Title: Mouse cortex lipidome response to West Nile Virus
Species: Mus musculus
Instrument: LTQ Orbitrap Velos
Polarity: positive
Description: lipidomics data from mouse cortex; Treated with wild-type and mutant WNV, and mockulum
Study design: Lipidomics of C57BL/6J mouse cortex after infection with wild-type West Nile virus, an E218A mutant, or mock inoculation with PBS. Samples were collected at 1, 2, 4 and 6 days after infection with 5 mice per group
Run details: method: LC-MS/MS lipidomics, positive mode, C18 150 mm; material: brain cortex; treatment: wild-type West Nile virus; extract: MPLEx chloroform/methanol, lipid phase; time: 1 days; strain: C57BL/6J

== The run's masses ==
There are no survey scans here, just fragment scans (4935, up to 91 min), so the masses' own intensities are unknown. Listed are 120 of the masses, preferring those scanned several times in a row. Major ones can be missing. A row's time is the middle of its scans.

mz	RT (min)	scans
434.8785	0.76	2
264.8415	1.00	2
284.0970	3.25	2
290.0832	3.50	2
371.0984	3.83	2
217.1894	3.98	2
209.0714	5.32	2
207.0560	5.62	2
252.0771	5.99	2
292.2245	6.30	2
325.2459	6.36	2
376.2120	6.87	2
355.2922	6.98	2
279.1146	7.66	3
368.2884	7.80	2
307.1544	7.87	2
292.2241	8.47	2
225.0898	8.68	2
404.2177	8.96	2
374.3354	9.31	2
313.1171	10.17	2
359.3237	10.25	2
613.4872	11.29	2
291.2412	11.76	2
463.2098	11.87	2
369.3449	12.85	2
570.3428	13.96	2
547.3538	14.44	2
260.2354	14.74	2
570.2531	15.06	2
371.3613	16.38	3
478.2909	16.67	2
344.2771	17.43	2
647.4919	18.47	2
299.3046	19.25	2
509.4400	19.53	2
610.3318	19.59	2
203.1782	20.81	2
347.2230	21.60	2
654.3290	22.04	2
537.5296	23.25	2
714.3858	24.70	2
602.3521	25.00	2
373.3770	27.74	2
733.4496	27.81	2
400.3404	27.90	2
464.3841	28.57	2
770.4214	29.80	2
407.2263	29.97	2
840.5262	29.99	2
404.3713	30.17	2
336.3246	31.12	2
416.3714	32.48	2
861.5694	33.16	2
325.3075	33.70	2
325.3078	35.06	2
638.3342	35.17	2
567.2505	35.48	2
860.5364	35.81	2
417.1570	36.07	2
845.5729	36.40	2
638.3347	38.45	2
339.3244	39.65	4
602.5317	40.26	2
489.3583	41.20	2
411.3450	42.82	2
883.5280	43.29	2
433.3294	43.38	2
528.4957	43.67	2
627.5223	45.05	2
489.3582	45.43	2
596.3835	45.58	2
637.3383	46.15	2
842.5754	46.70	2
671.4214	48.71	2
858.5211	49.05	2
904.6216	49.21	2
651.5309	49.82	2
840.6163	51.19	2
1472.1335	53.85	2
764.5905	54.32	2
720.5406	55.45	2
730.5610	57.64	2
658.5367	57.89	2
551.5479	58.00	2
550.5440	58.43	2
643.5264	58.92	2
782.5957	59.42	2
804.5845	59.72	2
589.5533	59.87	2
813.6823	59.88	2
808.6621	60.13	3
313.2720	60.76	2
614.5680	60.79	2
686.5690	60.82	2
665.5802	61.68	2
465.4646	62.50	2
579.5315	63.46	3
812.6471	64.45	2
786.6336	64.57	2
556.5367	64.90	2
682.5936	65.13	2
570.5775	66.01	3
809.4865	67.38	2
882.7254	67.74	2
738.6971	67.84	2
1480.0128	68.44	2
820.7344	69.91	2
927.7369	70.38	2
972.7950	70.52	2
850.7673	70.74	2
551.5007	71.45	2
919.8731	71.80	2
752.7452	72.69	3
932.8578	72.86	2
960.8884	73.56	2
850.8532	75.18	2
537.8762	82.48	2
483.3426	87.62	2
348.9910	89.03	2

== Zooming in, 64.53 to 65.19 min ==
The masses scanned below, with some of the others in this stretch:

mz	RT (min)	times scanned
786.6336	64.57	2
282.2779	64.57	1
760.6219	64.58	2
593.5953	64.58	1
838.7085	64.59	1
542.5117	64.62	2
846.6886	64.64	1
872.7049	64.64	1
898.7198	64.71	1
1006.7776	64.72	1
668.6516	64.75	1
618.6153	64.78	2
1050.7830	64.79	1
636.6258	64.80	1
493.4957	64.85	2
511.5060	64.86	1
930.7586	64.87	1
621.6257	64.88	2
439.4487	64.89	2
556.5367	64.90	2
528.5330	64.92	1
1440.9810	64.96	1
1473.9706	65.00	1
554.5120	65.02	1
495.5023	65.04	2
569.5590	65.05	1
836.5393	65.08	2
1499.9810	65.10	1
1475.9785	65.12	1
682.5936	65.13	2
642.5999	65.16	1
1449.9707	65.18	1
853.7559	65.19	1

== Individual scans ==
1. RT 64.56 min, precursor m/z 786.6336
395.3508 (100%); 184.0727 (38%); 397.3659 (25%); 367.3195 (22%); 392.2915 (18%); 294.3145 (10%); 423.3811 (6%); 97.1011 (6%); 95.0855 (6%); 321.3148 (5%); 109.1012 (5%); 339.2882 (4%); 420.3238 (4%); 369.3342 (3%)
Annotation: A weak lead: PE O-40:2, C45H88NO7P, [M+H]+. Confidence 0.60.
Peak assignments:
- 95.0855 C7H11+
- 97.1011 C7H13+
- 109.1012 C8H13+
- 184.0727 C5H15NO4P+
- 294.3145 C20H40N+
- 321.3148 C22H41O+
- 339.2882 C21H39O3+
- 367.3195 C23H43O3+
- 392.2915 C20H43NO4P+
- 395.3508 C25H47O3+
- 397.3659 C25H49O3+
- 423.3811 C27H51O3+

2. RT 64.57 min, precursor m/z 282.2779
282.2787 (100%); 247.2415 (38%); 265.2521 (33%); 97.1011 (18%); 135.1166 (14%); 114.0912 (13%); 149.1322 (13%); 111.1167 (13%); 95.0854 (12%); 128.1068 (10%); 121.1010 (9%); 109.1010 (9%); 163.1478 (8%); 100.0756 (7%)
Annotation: The ion is C18H36NO+. Confidence 1.00. Likely class: Fatty Acyls.
Peak assignments:
- 95.0854 C7H11+
- 97.1011 C7H13+
- 100.0756 C5H10NO+
- 109.1010 C8H13+
- 111.1167 C8H15+
- 114.0912 C6H12NO+
- 121.1010 C9H13+
- 128.1068 C7H14NO+
- 135.1166 C10H15+
- 149.1322 C11H17+
- 247.2415 C18H31+
- 265.2521 C18H33O+
- 282.2787 precursor

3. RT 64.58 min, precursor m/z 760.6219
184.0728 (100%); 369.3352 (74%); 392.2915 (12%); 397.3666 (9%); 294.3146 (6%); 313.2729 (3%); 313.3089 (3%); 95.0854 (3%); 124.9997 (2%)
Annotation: [M+H]+ of PC O-35:1, C43H86NO7P (rule-based lipid annotation).
Peak assignments:
- 184.0728 C5H15NO4P+
- 294.3146 C20H40N+
- 369.3352 C23H45O3+
- 392.2915 C20H43NO4P+
- 397.3666 C25H49O3+

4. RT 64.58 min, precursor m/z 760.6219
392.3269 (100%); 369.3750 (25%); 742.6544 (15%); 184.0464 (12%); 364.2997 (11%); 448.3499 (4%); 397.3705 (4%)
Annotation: Ion C43H87NO7P+, likely [M+H]+ of C43H86NO7P; structure open. Confidence 0.92. Likely class: Glycerophospholipids. This scan alone may not settle the call.
Peak assignments:
- 364.2997 C26H38N+
- 392.3269 C21H47NO3P+

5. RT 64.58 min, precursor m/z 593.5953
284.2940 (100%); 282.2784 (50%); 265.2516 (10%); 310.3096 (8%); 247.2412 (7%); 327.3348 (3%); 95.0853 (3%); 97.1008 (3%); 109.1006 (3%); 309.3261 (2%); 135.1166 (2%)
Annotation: Ion C38H77N2O2+, likely [M+H]+ of C38H76N2O2; structure open. Confidence 0.99.
Peak assignments:
- 247.2412 C18H31+
- 265.2516 C18H33O+
- 282.2784 C18H36NO+
- 284.2940 C18H38NO+
- 310.3096 C20H40NO+
Possible structures for C38H76N2O2 [M+H]+ (probability):
- N-[1-(octadecanoylamino)ethyl]octadecanamide, CCCCCCCCCCCCCCCCCC(=O)NC(C)NC(=O)CCCCCCCCCCCCCCCCC 0.38
- something else 0.62

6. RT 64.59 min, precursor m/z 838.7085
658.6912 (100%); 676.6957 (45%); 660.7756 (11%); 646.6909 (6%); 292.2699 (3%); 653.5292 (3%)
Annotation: Tentative composition C50H96NO8+. This scan alone may not settle the call.

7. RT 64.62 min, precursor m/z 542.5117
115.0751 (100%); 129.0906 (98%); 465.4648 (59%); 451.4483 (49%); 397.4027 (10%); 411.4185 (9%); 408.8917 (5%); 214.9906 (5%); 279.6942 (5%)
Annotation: Tentative composition C33H68NO4+. Confidence 0.85.
Peak assignments:
- 115.0751 C6H11O2+
- 129.0906 C7H13O2+
- 397.4027 C26H53O2+
- 411.4185 C27H55O2+
- 451.4483 C30H59O2+
- 465.4648 C31H61O2+

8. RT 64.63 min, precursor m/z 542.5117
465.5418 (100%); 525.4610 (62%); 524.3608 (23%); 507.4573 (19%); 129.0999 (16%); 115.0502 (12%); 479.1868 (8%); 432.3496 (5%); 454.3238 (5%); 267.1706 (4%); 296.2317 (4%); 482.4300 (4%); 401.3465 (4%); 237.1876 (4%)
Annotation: Tentative composition C33H68NO4+. This scan alone may not settle the call. Some main peaks are unassigned, so the spectrum may be mixed.

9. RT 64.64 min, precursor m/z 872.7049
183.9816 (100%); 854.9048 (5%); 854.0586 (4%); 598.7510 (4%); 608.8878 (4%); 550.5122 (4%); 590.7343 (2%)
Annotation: Tentative composition C50H99NO8P+. This scan alone may not settle the call. Some main peaks are unassigned, so the spectrum may be mixed.

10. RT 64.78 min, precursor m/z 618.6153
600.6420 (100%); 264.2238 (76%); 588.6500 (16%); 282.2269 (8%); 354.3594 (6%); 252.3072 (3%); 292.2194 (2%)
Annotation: The ion is C41H80NO2+. This scan alone may not settle the call. Some main peaks are unassigned, so the spectrum may be mixed.

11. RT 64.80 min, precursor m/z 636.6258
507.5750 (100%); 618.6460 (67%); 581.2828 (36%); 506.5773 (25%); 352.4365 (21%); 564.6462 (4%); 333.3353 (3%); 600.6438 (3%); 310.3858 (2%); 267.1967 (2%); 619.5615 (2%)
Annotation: Tentative composition C41H82NO3+. Confidence 0.57.

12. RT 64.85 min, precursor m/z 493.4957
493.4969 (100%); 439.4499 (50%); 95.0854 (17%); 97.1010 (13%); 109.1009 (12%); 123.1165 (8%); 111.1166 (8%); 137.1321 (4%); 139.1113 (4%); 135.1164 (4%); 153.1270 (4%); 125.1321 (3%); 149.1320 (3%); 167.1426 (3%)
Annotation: Tentative composition C33H65O2+. Another ion of the same compound would help confirm this. Confidence 0.64.
Peak assignments:
- 95.0854 C7H11+
- 97.1010 C7H13+
- 109.1009 C8H13+
- 111.1166 C8H15+
- 123.1165 C9H15+
- 125.1321 C9H17+
- 135.1164 C10H15+
- 137.1321 C10H17+
- 139.1113 C9H15O+
- 149.1320 C11H17+
- 153.1270 C10H17O+
- 167.1426 C11H19O+
- 439.4499 C29H59O2+
- 493.4969 precursor

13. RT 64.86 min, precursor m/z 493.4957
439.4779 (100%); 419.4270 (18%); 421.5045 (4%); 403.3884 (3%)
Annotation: Tentative composition C33H65O2+. Another ion of the same compound would help confirm this. Some main peaks are unassigned, so the spectrum may be mixed.

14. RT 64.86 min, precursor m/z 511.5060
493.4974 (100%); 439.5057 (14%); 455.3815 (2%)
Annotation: Tentative composition C33H67O3+. Confidence 0.82.
Peak assignments:
- 493.4974 C33H65O2+

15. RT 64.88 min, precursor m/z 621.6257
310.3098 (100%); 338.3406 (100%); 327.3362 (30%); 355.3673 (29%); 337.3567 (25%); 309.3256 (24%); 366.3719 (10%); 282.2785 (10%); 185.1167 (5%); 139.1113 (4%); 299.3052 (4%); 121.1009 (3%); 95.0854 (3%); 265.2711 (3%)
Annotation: Ion C40H81N2O2+, likely [M+H]+ of C40H80N2O2; structure open. Confidence 0.99.
Peak assignments:
- 139.1113 C9H15O+
- 282.2785 C18H36NO+
- 309.3256 C20H41N2+
- 310.3098 C20H40NO+
- 327.3362 C20H43N2O+
- 337.3567 C22H45N2+
- 338.3406 C22H44NO+
- 355.3673 C22H47N2O+
- 366.3719 C24H48NO+
Possible structures for C40H80N2O2 [M+H]+ (probability):
- CCCCCCCCCCCCCCCCCCCC(=O)NCCNC(=O)CCCCCCCCCCCCCCCCC (in silico) 0.21
- something else 0.79

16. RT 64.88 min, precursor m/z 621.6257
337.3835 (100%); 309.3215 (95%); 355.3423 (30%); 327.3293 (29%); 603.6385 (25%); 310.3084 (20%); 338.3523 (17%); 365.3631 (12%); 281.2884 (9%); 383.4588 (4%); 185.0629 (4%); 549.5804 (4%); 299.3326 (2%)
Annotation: Ion C40H81N2O2+, likely [M+H]+ of C40H80N2O2; structure open. This scan alone may not settle the call. Confidence 0.92.
Peak assignments:
- 310.3084 C20H40NO+
- 337.3835 C24H49+
Possible structures for C40H80N2O2 [M+H]+ (probability):
- CCCCCCCCCCCCCCCCCCCC(=O)NCCNC(=O)CCCCCCCCCCCCCCCCC (in silico) 0.19
- something else 0.81

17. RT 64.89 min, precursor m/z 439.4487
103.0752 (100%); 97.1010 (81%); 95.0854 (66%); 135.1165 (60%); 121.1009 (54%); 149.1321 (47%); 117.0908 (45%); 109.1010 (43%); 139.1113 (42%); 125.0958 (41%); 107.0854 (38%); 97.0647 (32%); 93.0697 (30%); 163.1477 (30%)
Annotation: Ion C29H59O2+, likely [M+H]+ of C29H58O2; structure open. Confidence 0.95. Likely class: Fatty Acyls.
Peak assignments:
- 93.0697 C7H9+
- 95.0854 C7H11+
- 97.0647 C6H9O+
- 97.1010 C7H13+
- 103.0752 C5H11O2+
- 107.0854 C8H11+
- 109.1010 C8H13+
- 117.0908 C6H13O2+
- 121.1009 C9H13+
- 125.0958 C8H13O+
- 135.1165 C10H15+
- 139.1113 C9H15O+
- 149.1321 C11H17+
- 163.1477 C12H19+
Possible structures for C29H58O2 [M+H]+ (probability):
- Methyl octacosanoate, CCCCCCCCCCCCCCCCCCCCCCCCCCCC(=O)OC 0.24
- ethyl heptacosanoate, CCCCCCCCCCCCCCCCCCCCCCCCCCC(=O)OCC 0.04
- pentyl tetracosanoate, CCCCCCCCCCCCCCCCCCCCCCCC(=O)OCCCCC 0.04
- something else 0.68

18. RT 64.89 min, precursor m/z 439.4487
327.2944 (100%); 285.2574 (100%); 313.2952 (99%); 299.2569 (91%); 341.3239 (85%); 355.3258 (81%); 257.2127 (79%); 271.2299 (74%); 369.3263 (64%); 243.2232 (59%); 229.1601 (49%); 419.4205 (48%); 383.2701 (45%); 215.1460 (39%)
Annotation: The ion is C29H59O2+. This scan alone may not settle the call. Some main peaks are unassigned, so the spectrum may be mixed.

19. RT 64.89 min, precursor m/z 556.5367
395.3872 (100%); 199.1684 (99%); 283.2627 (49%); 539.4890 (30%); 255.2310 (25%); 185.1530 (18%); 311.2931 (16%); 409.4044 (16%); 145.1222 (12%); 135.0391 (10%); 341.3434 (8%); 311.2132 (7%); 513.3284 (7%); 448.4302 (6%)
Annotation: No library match. Tentative formulas, best first: C33H70N3O3+ 0.10. Fragments with one fitting formula: 145.1222 C8H17O2+.

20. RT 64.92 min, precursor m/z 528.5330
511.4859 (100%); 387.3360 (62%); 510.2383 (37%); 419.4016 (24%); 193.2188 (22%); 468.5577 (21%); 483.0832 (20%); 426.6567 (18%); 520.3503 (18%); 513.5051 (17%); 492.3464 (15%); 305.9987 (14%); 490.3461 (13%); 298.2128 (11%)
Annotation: Tentative composition C33H70NO3+. This scan alone may not settle the call. Some main peaks are unassigned, so the spectrum may be mixed.

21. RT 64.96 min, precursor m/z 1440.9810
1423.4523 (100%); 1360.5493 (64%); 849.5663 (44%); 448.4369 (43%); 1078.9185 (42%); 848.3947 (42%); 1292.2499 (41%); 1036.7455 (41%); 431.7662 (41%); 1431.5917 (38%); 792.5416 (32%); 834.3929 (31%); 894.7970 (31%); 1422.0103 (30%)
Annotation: Tentative composition C79H144NO17P2+. This scan alone may not settle the call. Some main peaks are unassigned, so the spectrum may be mixed.

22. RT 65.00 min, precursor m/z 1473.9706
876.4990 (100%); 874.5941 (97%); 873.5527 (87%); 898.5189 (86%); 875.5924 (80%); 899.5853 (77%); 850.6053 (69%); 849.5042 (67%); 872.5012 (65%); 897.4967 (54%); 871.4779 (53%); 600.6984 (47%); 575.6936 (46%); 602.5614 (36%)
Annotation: Tentative composition C81H144NaO17P2+. This scan alone may not settle the call. Some main peaks are unassigned, so the spectrum may be mixed.

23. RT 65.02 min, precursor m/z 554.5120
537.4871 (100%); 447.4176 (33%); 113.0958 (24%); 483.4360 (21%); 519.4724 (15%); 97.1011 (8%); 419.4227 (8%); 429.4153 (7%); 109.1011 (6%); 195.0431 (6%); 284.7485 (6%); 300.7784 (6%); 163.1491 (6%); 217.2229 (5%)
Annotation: Tentative composition C34H68NO4+. This scan alone may not settle the call. Confidence 0.89.
Peak assignments:
- 97.1011 C7H13+
- 109.1011 C8H13+
- 113.0958 C7H13O+
- 419.4227 C29H55O+
- 537.4871 C34H65O4+
Possible structures for C34H64O4 [M+NH4]+ (probability):
- 2-[(Z)-heptadec-10-enoyl]oxyheptadecanoic acid, CCCCCCC=CCCCCCCCCC(=O)OC(CCCCCCCCCCCCCCC)C(=O)O 0.06
- 2-[(Z)-tetradec-9-enoyl]oxyicosanoic acid, CCCCC=CCCCCCCCC(=O)OC(CCCCCCCCCCCCCCCCCC)C(=O)O 0.04
- 2-[(Z)-dodec-5-enoyl]oxydocosanoic acid, CCCCCCC=CCCCC(=O)OC(CCCCCCCCCCCCCCCCCCCC)C(=O)O 0.03
- FAHFA 34:1, CCCCCCC=CCCCCCCCC(=O)OC(CCCCCCCCC)CCCCCCCC(=O)O 0.03
- 2-[(Z)-icos-11-enoyl]oxytetradecanoic acid, CCCCCCCCC=CCCCCCCCCCC(=O)OC(CCCCCCCCCCCC)C(=O)O 0.03
- something else 0.81

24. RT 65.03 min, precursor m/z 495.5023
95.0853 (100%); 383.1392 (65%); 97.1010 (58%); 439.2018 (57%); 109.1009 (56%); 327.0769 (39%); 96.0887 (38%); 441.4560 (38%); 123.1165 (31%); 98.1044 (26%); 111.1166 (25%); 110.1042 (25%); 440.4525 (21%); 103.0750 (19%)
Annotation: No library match. No confident formula. Fragments with one fitting formula: 123.1165 C9H15+, 111.1166 C8H15+, 109.1009 C8H13+, 97.1010 C7H13+, 95.0853 C7H11+.

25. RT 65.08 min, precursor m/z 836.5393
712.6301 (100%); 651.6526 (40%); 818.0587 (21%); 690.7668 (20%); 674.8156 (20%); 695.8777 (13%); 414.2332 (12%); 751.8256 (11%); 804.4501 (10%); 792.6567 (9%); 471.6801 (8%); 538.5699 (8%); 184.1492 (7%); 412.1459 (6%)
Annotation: The ion is C46H79NO10P+. This scan alone may not settle the call.

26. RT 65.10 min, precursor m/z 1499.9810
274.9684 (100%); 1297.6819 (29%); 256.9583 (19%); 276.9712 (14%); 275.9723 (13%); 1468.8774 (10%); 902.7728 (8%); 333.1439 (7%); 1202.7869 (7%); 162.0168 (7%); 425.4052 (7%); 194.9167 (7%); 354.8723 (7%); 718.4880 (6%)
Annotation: Tentative composition C83H146NaO17P2+. This scan alone may not settle the call. Confidence 0.71.
Peak assignments:
- 256.9583 C3H8NaO8P2+
- 274.9684 C3H10NaO9P2+

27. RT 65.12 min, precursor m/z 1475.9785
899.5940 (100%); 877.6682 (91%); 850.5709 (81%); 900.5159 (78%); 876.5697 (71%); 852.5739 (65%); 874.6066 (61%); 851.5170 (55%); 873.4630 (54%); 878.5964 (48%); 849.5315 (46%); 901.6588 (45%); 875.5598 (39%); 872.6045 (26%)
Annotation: Tentative composition C81H144NaO17P2+. What was isolated is the M+2 isotope of that ion.

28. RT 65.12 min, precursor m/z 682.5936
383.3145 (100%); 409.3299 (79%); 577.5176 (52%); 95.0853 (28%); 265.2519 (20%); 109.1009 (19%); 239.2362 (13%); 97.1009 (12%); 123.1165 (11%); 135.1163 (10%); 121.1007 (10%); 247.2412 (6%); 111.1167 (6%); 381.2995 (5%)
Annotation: Ion C41H80NO6+, likely [M+NH4]+ of C41H76O6; structure open. Confidence 1.00. Likely class: Glycerolipids.
Peak assignments:
- 95.0853 C7H11+
- 97.1009 C7H13+
- 109.1009 C8H13+
- 111.1167 C8H15+
- 121.1007 C9H13+
- 123.1165 C9H15+
- 135.1163 C10H15+
- 239.2362 C16H31O+
- 247.2412 C18H31+
- 265.2519 C18H33O+
- 381.2995 C23H41O4+
- 383.3145 C23H43O4+
- 409.3299 C25H45O4+
- 577.5176 C37H69O4+

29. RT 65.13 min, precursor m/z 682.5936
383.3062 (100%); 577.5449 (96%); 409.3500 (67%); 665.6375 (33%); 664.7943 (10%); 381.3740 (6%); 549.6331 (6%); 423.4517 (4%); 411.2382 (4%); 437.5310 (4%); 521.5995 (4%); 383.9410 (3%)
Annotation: The ion is C41H80NO6+. This scan alone may not settle the call.

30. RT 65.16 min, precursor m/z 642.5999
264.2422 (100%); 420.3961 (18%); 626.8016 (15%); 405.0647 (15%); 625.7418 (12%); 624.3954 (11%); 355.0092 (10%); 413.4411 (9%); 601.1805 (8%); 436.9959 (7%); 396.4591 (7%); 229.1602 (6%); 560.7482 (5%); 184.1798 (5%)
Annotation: Tentative composition C39H80NO5+. This scan alone may not settle the call.

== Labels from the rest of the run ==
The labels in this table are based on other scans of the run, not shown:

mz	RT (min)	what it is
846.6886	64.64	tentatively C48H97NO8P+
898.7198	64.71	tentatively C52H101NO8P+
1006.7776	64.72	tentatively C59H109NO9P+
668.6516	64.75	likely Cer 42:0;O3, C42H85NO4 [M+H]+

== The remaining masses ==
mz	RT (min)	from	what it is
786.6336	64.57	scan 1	tentatively PE O-40:2, C45H88NO7P [M+H]+
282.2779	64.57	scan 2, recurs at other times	C18H36NO+ (perhaps background, or a peak's tail)
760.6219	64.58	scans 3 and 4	PC O-35:1, C43H86NO7P [M+H]+
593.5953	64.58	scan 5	probably C38H76N2O2 [M+H]+
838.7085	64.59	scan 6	tentatively C50H96NO8+
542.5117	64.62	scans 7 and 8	tentatively C33H68NO4+
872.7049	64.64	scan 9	tentatively C50H99NO8P+ (the spectrum may be mixed)
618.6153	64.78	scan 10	probably C41H80NO2+ (the spectrum may be mixed)
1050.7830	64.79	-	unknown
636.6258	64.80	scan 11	tentatively C41H82NO3+
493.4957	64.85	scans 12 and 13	tentatively C33H65O2+
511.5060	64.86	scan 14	tentatively C33H67O3+
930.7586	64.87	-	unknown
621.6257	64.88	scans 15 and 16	probably C40H80N2O2 [M+H]+
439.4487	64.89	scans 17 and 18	probably C29H58O2 [M+H]+
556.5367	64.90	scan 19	unknown
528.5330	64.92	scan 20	tentatively C33H70NO3+ (the spectrum may be mixed)
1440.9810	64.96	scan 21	tentatively C79H144NO17P2+ (the spectrum may be mixed)
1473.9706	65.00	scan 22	tentatively C81H144NaO17P2+ (the spectrum may be mixed)
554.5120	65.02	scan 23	tentatively C34H68NO4+
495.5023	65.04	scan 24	unknown
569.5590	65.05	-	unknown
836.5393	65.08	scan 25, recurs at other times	probably C46H79NO10P+ (perhaps background, or a peak's tail)
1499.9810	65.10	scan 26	tentatively C83H146NaO17P2+
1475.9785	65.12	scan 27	perhaps an isotope peak of C81H144NaO17P2+
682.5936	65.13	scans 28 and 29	probably C41H76O6 [M+NH4]+
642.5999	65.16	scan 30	tentatively C39H80NO5+
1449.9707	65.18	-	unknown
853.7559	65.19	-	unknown